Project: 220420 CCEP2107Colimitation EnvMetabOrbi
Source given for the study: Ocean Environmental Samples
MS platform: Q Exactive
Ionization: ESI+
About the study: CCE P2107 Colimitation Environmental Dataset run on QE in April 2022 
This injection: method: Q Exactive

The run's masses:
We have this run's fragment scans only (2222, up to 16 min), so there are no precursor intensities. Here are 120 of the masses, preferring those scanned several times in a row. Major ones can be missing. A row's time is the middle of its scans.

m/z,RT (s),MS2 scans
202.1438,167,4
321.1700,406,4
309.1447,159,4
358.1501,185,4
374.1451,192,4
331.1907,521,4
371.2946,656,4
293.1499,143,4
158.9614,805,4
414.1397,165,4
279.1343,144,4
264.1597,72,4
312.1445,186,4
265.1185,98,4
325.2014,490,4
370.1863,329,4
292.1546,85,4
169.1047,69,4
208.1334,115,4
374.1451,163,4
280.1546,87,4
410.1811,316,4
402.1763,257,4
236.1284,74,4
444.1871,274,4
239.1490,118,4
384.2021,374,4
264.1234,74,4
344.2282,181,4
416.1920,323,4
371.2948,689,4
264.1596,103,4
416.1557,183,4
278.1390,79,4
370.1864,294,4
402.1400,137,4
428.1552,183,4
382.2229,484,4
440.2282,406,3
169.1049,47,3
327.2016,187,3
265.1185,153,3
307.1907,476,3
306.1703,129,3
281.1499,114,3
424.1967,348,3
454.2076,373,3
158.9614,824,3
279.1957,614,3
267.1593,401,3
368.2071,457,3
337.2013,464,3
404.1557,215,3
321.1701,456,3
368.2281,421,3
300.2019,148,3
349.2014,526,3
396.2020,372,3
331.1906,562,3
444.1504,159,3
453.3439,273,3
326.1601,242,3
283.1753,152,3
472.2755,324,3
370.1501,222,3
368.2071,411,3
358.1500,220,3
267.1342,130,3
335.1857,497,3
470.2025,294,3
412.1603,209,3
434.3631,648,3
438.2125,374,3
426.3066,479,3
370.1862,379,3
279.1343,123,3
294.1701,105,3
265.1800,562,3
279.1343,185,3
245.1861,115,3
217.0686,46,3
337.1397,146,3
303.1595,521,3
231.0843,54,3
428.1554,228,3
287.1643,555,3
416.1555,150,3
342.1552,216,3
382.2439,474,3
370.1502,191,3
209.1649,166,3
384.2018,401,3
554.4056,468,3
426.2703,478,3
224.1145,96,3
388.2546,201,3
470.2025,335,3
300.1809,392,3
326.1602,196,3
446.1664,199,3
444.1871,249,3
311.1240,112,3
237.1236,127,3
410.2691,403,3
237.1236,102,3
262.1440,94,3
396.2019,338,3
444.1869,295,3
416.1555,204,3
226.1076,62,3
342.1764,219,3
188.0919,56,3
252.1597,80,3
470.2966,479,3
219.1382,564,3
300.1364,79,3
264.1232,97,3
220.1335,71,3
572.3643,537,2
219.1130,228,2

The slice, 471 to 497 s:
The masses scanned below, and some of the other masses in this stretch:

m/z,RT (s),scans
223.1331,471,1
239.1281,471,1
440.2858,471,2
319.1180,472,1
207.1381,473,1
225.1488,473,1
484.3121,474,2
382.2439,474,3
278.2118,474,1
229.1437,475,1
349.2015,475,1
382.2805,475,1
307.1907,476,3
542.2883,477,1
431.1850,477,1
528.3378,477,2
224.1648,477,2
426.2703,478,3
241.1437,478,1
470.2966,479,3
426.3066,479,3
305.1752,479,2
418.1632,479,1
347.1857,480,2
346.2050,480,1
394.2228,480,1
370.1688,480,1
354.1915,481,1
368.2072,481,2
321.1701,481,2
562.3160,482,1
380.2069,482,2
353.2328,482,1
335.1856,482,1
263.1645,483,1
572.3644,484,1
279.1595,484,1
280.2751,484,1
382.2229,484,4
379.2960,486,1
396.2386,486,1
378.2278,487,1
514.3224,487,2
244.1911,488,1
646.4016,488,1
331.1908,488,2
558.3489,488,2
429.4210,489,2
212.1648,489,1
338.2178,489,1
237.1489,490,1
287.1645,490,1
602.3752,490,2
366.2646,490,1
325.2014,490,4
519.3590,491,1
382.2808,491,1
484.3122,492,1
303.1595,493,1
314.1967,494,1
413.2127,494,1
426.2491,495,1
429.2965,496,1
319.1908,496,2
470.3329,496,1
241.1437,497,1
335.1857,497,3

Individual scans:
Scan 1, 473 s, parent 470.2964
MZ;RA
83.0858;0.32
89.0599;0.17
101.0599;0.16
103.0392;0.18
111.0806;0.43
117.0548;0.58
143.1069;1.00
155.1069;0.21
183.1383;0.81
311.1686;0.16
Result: C21H44NO10+; most likely C21H40O10 as [M+NH4]+. No structure assigned. (p = 0.94).
Fragment ions: 183.1383 C11H19O2+; 155.1069 C9H15O2+; 143.1069 C8H15O2+; 117.0548 C5H9O3+; 111.0806 C7H11O+; 103.0392 C4H7O3+; 101.0599 C5H9O2+; 89.0599 C4H9O2+; 83.0858 C6H11+

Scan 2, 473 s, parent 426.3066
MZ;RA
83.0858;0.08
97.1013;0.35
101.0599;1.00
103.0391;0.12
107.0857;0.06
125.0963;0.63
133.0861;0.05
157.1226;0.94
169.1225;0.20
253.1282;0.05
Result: C20H44NO8+; most likely C20H40O8 as [M+NH4]+. No structure assigned. (p = 0.94).
Fragment ions: 253.1282 C10H21O7+; 169.1225 C10H17O2+; 157.1226 C9H17O2+; 133.0861 C6H13O3+; 125.0963 C8H13O+; 107.0857 C8H11+; 103.0391 C4H7O3+; 101.0599 C5H9O2+; 97.1013 C7H13+; 83.0858 C6H11+

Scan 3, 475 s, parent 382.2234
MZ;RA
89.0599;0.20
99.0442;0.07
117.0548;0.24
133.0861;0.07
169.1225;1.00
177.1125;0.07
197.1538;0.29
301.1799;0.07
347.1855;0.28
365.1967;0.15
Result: C20H32NO6+; most likely C20H28O6 as [M+NH4]+. No structure assigned. (p = 0.99).
Fragment ions: 365.1967 C20H29O6+; 347.1855 C20H27O5+; 301.1799 C19H25O3+; 197.1538 C12H21O2+; 177.1125 C8H17O4+; 169.1225 C10H17O2+; 133.0861 C6H13O3+; 117.0548 C5H9O3+; 99.0442 C5H7O2+; 89.0599 C4H9O2+

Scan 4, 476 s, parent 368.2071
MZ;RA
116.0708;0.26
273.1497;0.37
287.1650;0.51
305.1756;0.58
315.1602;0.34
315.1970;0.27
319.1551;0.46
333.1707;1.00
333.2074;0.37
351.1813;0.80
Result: Ion formula C19H30NO6+; adduct and structure open. (p = 1.00).
Fragment ions: 351.1813 C19H27O6+; 333.1707 C19H25O5+; 319.1551 C18H23O5+; 315.1602 C19H23O4+; 305.1756 C18H25O4+; 287.1650 C18H23O3+; 273.1497 C17H21O3+

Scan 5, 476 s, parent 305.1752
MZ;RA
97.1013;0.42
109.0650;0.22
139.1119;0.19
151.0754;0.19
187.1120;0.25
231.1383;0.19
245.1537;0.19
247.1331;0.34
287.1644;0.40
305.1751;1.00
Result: Ion formula C18H25O4+; adduct and structure open. (p = 1.00).
Fragment ions: 305.1751 precursor; 287.1644 C18H23O3+; 247.1331 C15H19O3+; 245.1537 C16H21O2+; 231.1383 C15H19O2+; 187.1120 C13H15O+; 151.0754 C9H11O2+; 139.1119 C9H15O+; 109.0650 C7H9O+; 97.1013 C7H13+

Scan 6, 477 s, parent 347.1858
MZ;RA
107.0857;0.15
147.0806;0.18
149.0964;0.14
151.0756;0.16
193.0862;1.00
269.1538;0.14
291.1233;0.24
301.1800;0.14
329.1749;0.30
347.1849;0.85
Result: Ion formula C20H27O5+; adduct and structure open. (p = 1.00).
Fragment ions: 347.1849 precursor; 329.1749 C20H25O4+; 301.1800 C19H25O3+; 291.1233 C16H19O5+; 269.1538 C18H21O2+; 193.0862 C11H13O3+; 151.0756 C9H11O2+; 149.0964 C10H13O+; 147.0806 C10H11O+; 107.0857 C8H11+

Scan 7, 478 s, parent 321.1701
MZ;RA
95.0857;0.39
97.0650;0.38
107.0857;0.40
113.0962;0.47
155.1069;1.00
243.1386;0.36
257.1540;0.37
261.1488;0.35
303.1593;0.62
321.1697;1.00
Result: Ion formula C18H25O5+; adduct and structure open. (p = 0.99).
Fragment ions: 321.1697 precursor; 303.1593 C18H23O4+; 261.1488 C16H21O3+; 257.1540 C17H21O2+; 243.1386 C16H19O2+; 155.1069 C9H15O2+; 113.0962 C7H13O+; 107.0857 C8H11+; 97.0650 C6H9O+; 95.0857 C7H11+

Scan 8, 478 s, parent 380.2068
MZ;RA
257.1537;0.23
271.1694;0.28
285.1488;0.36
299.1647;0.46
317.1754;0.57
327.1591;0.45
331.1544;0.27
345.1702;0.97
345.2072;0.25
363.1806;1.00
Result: C20H30NO6+; most likely C20H26O6 as [M+NH4]+. No structure assigned. (p = 0.97).
Fragment ions: 363.1806 C20H27O6+; 345.1702 C20H25O5+; 331.1544 C19H23O5+; 327.1591 C20H23O4+; 317.1754 C19H25O4+; 299.1647 C19H23O3+; 285.1488 C18H21O3+; 271.1694 C18H23O2+; 257.1537 C17H21O2+

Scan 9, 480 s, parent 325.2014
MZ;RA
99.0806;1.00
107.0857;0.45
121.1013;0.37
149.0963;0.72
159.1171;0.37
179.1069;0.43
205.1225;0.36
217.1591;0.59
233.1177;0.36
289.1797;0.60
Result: Ion formula C18H29O5+; adduct and structure open. (p = 1.00).
Fragment ions: 289.1797 C18H25O3+; 217.1591 C15H21O+; 205.1225 C13H17O2+; 179.1069 C11H15O2+; 159.1171 C12H15+; 149.0963 C10H13O+; 121.1013 C9H13+; 107.0857 C8H11+; 99.0806 C6H11O+

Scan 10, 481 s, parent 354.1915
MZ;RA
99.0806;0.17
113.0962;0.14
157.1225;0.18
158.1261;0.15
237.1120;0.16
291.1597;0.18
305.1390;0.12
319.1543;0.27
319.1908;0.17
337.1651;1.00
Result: C18H28NO6+; most likely C18H24O6 as [M+NH4]+. No structure assigned. (p = 0.96).
Fragment ions: 337.1651 C18H25O6+; 319.1543 C18H23O5+; 305.1390 C17H21O5+; 291.1597 C17H23O4+; 237.1120 C13H17O4+; 157.1225 C9H17O2+; 113.0962 C7H13O+; 99.0806 C6H11O+

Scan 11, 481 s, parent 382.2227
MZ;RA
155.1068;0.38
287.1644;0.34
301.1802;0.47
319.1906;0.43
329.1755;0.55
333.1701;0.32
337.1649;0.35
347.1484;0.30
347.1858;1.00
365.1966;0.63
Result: C20H32NO6+; most likely C20H28O6 as [M+NH4]+. No structure assigned. (p = 0.98).
Fragment ions: 365.1966 C20H29O6+; 347.1858 C20H27O5+; 337.1649 C18H25O6+; 333.1701 C19H25O5+; 329.1755 C20H25O4+; 319.1906 C19H27O4+; 301.1802 C19H25O3+; 287.1644 C18H23O3+; 155.1068 C9H15O2+

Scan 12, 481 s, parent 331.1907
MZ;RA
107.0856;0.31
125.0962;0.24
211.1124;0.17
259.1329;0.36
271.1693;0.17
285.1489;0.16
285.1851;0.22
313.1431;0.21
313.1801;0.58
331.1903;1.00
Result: Ion formula C20H27O4+; adduct and structure open. (p = 1.00).
Fragment ions: 331.1903 precursor; 313.1801 C20H25O3+; 285.1851 C19H25O2+; 285.1489 C18H21O3+; 271.1693 C18H23O2+; 259.1329 C16H19O3+; 211.1124 C15H15O+; 125.0962 C8H13O+; 107.0856 C8H11+

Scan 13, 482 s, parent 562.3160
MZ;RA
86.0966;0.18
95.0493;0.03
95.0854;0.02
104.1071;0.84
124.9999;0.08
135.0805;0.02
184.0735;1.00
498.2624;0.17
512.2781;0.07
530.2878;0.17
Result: Small ions: 104.1071 C5H14NO+, 86.0966 C5H12N+. Often a marker: 104.1071 (choline); isomers are possible. Formula candidates: C27H49NO9P+, score 0.09. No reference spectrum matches.

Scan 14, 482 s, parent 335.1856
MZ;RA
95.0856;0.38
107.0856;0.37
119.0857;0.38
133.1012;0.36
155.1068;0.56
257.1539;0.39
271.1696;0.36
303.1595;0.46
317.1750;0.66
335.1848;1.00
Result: Ion formula C19H27O5+; adduct and structure open. (p = 1.00).
Fragment ions: 335.1848 precursor; 317.1750 C19H25O4+; 303.1595 C18H23O4+; 271.1696 C18H23O2+; 257.1539 C17H21O2+; 155.1068 C9H15O2+; 133.1012 C10H13+; 119.0857 C9H11+; 107.0856 C8H11+; 95.0856 C7H11+

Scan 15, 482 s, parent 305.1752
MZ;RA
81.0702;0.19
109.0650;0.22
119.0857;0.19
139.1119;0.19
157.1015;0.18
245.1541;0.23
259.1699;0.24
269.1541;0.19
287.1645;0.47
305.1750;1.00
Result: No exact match. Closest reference: parthenolide, C=C1C(=O)OC2C1CCC(C)=CCCC1(C)OC21 ([M+H]+ 249.1485), shifted by +56.0262 (+C3H4O). (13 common, 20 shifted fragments) Formula C18H24O4, [M+H]+. The formula is firmer than the structure.
Fragment ions: 305.1750 precursor; 287.1645 C18H23O3+; 269.1541 C18H21O2+; 259.1699 C17H23O2+; 245.1541 C16H21O2+; 157.1015 C12H13+; 119.0857 C9H11+; 109.0650 C7H9O+; 81.0702 C6H9+

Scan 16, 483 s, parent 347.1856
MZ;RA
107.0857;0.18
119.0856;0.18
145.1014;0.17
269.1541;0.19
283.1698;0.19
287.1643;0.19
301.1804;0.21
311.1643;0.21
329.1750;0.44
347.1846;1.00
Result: Ion formula C20H27O5+; adduct and structure open. (p = 1.00).
Fragment ions: 347.1846 precursor; 329.1750 C20H25O4+; 311.1643 C20H23O3+; 301.1804 C19H25O3+; 287.1643 C18H23O3+; 283.1698 C19H23O2+; 269.1541 C18H21O2+; 145.1014 C11H13+; 119.0856 C9H11+; 107.0857 C8H11+

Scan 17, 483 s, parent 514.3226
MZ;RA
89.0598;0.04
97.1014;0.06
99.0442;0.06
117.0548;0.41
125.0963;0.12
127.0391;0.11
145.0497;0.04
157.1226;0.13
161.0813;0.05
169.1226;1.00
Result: C23H48NO11+; most likely C23H44O11 as [M+NH4]+. No structure assigned. (p = 0.94).
Fragment ions: 169.1226 C10H17O2+; 161.0813 C7H13O4+; 157.1226 C9H17O2+; 127.0391 C6H7O3+; 125.0963 C8H13O+; 117.0548 C5H9O3+; 99.0442 C5H7O2+; 97.1014 C7H13+; 89.0598 C4H9O2+

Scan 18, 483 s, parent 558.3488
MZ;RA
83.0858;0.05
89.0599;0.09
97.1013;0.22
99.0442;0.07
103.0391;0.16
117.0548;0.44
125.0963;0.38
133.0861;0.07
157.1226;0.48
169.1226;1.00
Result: C25H52NO12+; most likely C25H48O12 as [M+NH4]+. No structure assigned. (p = 0.99). Likely class: Carboxylic acids and derivatives.
Fragment ions: 169.1226 C10H17O2+; 157.1226 C9H17O2+; 133.0861 C6H13O3+; 125.0963 C8H13O+; 117.0548 C5H9O3+; 103.0391 C4H7O3+; 99.0442 C5H7O2+; 97.1013 C7H13+; 89.0599 C4H9O2+; 83.0858 C6H11+

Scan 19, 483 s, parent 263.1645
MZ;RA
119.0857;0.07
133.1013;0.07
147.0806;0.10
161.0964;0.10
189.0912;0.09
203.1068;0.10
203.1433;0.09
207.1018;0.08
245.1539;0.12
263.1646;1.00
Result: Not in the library, but it fragments like parthenolide (C=C1C(=O)OC2C1CCC(C)=CCCC1(C)OC21) offset by +14.0157 = +CH2. 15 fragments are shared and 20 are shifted. Ion C16H23O3+, neutral C16H22O3. The formula is firmer than the structure.
Fragment ions: 263.1646 precursor; 245.1539 C16H21O2+; 203.1433 C14H19O+; 203.1068 C13H15O2+; 189.0912 C12H13O2+; 161.0964 C11H13O+; 147.0806 C10H11O+; 133.1013 C10H13+; 119.0857 C9H11+

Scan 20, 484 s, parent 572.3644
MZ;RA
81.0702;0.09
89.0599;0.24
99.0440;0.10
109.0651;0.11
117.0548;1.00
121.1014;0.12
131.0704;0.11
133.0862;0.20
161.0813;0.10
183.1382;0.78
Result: C26H54NO12+; most likely C26H50O12 as [M+NH4]+. No structure assigned. A better scan would help confirm this. (p = 0.89).
Fragment ions: 183.1382 C11H19O2+; 161.0813 C7H13O4+; 133.0862 C6H13O3+; 131.0704 C6H11O3+; 121.1014 C9H13+; 117.0548 C5H9O3+; 109.0651 C7H9O+; 99.0440 C5H7O2+; 89.0599 C4H9O2+; 81.0702 C6H9+

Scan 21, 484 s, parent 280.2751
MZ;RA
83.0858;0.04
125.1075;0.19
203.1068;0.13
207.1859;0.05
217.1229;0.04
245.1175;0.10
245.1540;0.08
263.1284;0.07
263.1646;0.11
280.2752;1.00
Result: Small ions: 125.1075 C7H13N2+, 83.0858 C6H11+. No confident formula. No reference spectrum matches.

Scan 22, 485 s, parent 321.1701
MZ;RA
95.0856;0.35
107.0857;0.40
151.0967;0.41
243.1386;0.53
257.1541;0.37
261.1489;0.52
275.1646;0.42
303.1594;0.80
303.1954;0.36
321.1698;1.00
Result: C18H25O5+; most likely C18H24O5 as [M+H]+. No structure assigned. (p = 0.89).
Fragment ions: 321.1698 precursor; 303.1594 C18H23O4+; 275.1646 C17H23O3+; 261.1489 C16H21O3+; 257.1541 C17H21O2+; 243.1386 C16H19O2+; 151.0967 C6H15O4+; 107.0857 C8H11+; 95.0856 C7H11+

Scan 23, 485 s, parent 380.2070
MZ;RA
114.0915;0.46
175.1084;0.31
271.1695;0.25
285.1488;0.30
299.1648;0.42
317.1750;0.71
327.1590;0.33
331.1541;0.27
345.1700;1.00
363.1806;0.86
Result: Ion formula C20H30NO6+; adduct and structure open. (p = 1.00).
Fragment ions: 363.1806 C20H27O6+; 345.1700 C20H25O5+; 331.1541 C19H23O5+; 327.1590 C20H23O4+; 317.1750 C19H25O4+; 299.1648 C19H23O3+; 285.1488 C18H21O3+; 271.1695 C18H23O2+

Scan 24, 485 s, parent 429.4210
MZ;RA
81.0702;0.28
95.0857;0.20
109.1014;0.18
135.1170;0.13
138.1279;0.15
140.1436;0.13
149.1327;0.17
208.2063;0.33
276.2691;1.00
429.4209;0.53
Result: Tentatively CC(C)=CCNCCCCN(CC=C(C)C)CC1C(C)=CCC2C(C)(C)CCCC12C or a related isomer (C29H52N2, [M+H]+). (p = 0.51).
Fragment ions: 429.4209 precursor; 276.2691 C19H34N+; 208.2063 C14H26N+; 149.1327 C11H17+; 140.1436 C9H18N+; 138.1279 C9H16N+; 135.1170 C10H15+; 109.1014 C8H13+; 95.0857 C7H11+; 81.0702 C6H9+
Ranked candidates for C29H52N2 [M+H]+: CC(C)=CCNCCCCN(CC=C(C)C)CC1C(C)=CCC2C(C)(C)CCCC12C: 19%; CC(C)=CCCC(C)=CCCC(C)=CCNCCCCNCC=C(C)CCC=C(C)C (in silico): 10%; something else: 71%

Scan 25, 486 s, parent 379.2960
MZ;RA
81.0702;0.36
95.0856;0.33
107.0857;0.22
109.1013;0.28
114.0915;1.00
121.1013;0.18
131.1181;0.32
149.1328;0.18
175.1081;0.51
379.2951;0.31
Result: C22H39N2O3+; most likely C22H38N2O3 as [M+H]+. No structure assigned. (p = 0.90).
Fragment ions: 379.2951 precursor; 175.1081 C7H15N2O3+; 149.1328 C11H17+; 131.1181 C6H15N2O+; 121.1013 C9H13+; 114.0915 C6H12NO+; 109.1013 C8H13+; 107.0857 C8H11+; 95.0856 C7H11+; 81.0702 C6H9+

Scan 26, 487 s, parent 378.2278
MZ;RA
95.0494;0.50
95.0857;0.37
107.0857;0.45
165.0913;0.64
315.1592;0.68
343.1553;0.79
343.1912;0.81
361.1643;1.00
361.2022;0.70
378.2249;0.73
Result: Mass differences fit NH3 to 361.2022, H2O + NH3 to 343.1912. Small ions: 165.0913 C10H13O2+, 107.0857 C8H11+, 95.0857 C7H11+, 95.0494 C6H7O+. No confident formula. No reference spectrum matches.

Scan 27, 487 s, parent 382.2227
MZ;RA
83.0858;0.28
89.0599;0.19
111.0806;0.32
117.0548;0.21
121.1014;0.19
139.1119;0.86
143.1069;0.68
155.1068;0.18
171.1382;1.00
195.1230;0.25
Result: C20H32NO6+; most likely C20H28O6 as [M+NH4]+. No structure assigned. (p = 0.98).
Fragment ions: 195.1230 C8H19O5+; 171.1382 C10H19O2+; 155.1068 C9H15O2+; 143.1069 C8H15O2+; 139.1119 C9H15O+; 121.1014 C9H13+; 117.0548 C5H9O3+; 111.0806 C7H11O+; 89.0599 C4H9O2+; 83.0858 C6H11+

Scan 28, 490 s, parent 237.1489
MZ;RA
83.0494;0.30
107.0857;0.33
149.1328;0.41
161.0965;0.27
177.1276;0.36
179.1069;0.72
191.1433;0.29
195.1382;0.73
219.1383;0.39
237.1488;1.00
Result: C14H21O3+; most likely C14H20O3 as [M+H]+. No structure assigned. (p = 0.78).
Fragment ions: 237.1488 precursor; 219.1383 C14H19O2+; 195.1382 C12H19O2+; 191.1433 C13H19O+; 179.1069 C11H15O2+; 177.1276 C12H17O+; 161.0965 C11H13O+; 149.1328 C11H17+; 107.0857 C8H11+; 83.0494 C5H7O+

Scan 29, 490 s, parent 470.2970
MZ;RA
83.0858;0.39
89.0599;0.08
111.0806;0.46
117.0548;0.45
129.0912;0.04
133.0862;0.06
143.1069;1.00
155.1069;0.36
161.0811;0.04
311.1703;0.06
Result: C21H44NO10+; most likely C21H40O10 as [M+NH4]+. No structure assigned. (p = 0.98).
Fragment ions: 311.1703 C13H27O8+; 155.1069 C9H15O2+; 143.1069 C8H15O2+; 133.0862 C6H13O3+; 117.0548 C5H9O3+; 111.0806 C7H11O+; 89.0599 C4H9O2+; 83.0858 C6H11+
Ranked candidates for C21H40O10 [M+NH4]+: COC(=O)CCCCCCOCCOCCOCCOCCOCCOCC(=O)OC (in silico): 10%; something else: 90%

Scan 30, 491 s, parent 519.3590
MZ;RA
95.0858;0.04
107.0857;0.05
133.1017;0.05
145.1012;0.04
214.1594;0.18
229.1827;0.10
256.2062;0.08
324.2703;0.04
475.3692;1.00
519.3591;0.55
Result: Tentative composition C33H47N2O3+. (p = 0.86).
Fragment ions: 519.3591 precursor; 475.3692 C32H47N2O+; 256.2062 C18H26N+; 214.1594 C15H20N+; 145.1012 C11H13+; 133.1017 C10H13+; 107.0857 C8H11+; 95.0858 C7H11+

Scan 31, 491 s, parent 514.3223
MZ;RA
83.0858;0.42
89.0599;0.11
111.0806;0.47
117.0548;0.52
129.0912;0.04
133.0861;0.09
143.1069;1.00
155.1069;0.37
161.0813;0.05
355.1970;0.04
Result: C23H48NO11+; most likely C23H44O11 as [M+NH4]+. No structure assigned. (p = 0.99).
Fragment ions: 355.1970 C15H31O9+; 161.0813 C7H13O4+; 155.1069 C9H15O2+; 143.1069 C8H15O2+; 133.0861 C6H13O3+; 129.0912 C7H13O2+; 117.0548 C5H9O3+; 111.0806 C7H11O+; 89.0599 C4H9O2+; 83.0858 C6H11+

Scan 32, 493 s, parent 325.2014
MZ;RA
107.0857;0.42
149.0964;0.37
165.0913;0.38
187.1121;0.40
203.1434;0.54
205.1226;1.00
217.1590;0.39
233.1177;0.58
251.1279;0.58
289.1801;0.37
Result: Ion formula C18H29O5+; adduct and structure open. (p = 0.99).
Fragment ions: 289.1801 C18H25O3+; 251.1279 C14H19O4+; 217.1590 C15H21O+; 205.1226 C13H17O2+; 203.1434 C14H19O+; 165.0913 C10H13O2+; 149.0964 C10H13O+; 107.0857 C8H11+

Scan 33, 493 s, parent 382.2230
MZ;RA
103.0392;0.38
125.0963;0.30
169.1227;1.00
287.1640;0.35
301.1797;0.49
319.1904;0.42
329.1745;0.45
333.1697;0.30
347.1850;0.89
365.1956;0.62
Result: C20H32NO6+; most likely C20H28O6 as [M+NH4]+. No structure assigned. (p = 0.92).
Fragment ions: 365.1956 C20H29O6+; 347.1850 C20H27O5+; 333.1697 C19H25O5+; 329.1745 C20H25O4+; 319.1904 C19H27O4+; 301.1797 C19H25O3+; 287.1640 C18H23O3+; 169.1227 C10H17O2+; 125.0963 C8H13O+; 103.0392 C4H7O3+

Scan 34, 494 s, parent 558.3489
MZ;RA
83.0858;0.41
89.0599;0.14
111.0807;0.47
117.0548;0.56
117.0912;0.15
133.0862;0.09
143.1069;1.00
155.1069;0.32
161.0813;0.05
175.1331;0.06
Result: C25H52NO12+; most likely C25H48O12 as [M+NH4]+. No structure assigned. (p = 0.99).
Fragment ions: 175.1331 C9H19O3+; 161.0813 C7H13O4+; 155.1069 C9H15O2+; 143.1069 C8H15O2+; 133.0862 C6H13O3+; 117.0912 C6H13O2+; 117.0548 C5H9O3+; 111.0807 C7H11O+; 89.0599 C4H9O2+; 83.0858 C6H11+

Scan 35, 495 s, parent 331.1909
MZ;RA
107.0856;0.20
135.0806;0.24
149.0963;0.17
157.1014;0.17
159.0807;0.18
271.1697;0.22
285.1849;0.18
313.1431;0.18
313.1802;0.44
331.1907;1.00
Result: Ion formula C20H27O4+; adduct and structure open. (p = 1.00).
Fragment ions: 331.1907 precursor; 313.1802 C20H25O3+; 285.1849 C19H25O2+; 271.1697 C18H23O2+; 159.0807 C11H11O+; 157.1014 C12H13+; 149.0963 C10H13O+; 135.0806 C9H11O+; 107.0856 C8H11+

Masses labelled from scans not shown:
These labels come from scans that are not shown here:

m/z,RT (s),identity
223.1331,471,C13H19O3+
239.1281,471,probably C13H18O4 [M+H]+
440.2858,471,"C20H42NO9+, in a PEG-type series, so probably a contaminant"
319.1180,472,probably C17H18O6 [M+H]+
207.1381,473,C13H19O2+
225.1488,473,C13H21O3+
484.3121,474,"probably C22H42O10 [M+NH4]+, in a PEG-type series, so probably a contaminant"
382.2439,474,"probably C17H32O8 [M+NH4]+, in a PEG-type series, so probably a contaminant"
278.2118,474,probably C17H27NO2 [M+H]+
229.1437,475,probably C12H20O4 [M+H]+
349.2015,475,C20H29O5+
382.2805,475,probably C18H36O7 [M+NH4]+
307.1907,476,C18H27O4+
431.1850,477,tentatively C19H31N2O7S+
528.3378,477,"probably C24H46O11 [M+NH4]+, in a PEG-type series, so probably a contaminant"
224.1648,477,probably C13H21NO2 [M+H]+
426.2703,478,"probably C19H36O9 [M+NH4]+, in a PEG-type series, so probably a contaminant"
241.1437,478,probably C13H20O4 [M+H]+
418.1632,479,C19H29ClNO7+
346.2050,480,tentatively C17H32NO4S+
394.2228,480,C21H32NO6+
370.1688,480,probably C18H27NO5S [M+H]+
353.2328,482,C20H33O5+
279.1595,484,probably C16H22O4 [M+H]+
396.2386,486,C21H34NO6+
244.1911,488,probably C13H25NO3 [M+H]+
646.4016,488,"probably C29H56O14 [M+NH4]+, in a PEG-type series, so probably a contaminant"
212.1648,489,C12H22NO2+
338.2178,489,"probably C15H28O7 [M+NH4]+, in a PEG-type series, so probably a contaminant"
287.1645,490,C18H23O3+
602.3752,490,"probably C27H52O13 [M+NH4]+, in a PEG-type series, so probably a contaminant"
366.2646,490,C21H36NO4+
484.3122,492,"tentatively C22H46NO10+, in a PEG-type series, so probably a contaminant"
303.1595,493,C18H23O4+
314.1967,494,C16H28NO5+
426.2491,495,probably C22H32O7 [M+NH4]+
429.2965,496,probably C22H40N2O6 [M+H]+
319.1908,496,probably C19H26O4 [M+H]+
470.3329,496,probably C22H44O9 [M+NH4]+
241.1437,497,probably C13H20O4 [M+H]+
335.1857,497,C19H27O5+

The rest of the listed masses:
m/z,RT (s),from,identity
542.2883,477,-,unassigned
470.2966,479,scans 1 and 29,"probably C21H40O10 [M+NH4]+, in a PEG-type series, so probably a contaminant"
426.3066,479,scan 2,probably C20H40O8 [M+NH4]+
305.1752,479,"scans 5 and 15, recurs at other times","probably C18H24O4 [M+H]+ (perhaps background, or a peak's tail)"
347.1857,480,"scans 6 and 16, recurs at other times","C20H27O5+ (perhaps background, or a peak's tail)"
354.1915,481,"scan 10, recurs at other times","probably C18H24O6 [M+NH4]+ (perhaps background, or a peak's tail)"
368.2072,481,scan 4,C19H30NO6+
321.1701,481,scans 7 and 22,probably C18H24O5 [M+H]+
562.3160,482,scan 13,unassigned
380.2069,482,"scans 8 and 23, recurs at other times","probably C20H26O6 [M+NH4]+ (perhaps background, or a peak's tail)"
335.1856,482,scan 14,C19H27O5+
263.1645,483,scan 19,C16H23O3+
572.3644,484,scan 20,"probably C26H50O12 [M+NH4]+, in a PEG-type series, so probably a contaminant"
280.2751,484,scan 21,unassigned
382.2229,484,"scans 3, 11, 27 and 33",probably C20H28O6 [M+NH4]+
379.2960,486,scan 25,probably C22H38N2O3 [M+H]+
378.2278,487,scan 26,unassigned
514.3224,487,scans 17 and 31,"probably C23H44O11 [M+NH4]+, in a PEG-type series, so probably a contaminant"
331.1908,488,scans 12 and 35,C20H27O4+
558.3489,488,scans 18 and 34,"probably C25H48O12 [M+NH4]+, in a PEG-type series, so probably a contaminant"
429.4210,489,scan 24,"tentatively CC(C)=CCNCCCCN(CC=C(C)C)CC1C(C)=CCC2C(C)(C)CCCC12C or an isomer, C29H52N2 [M+H]+"
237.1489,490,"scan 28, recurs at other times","probably C14H20O3 [M+H]+ (perhaps background, or a peak's tail)"
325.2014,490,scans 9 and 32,C18H29O5+
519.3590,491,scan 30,tentatively C33H47N2O3+
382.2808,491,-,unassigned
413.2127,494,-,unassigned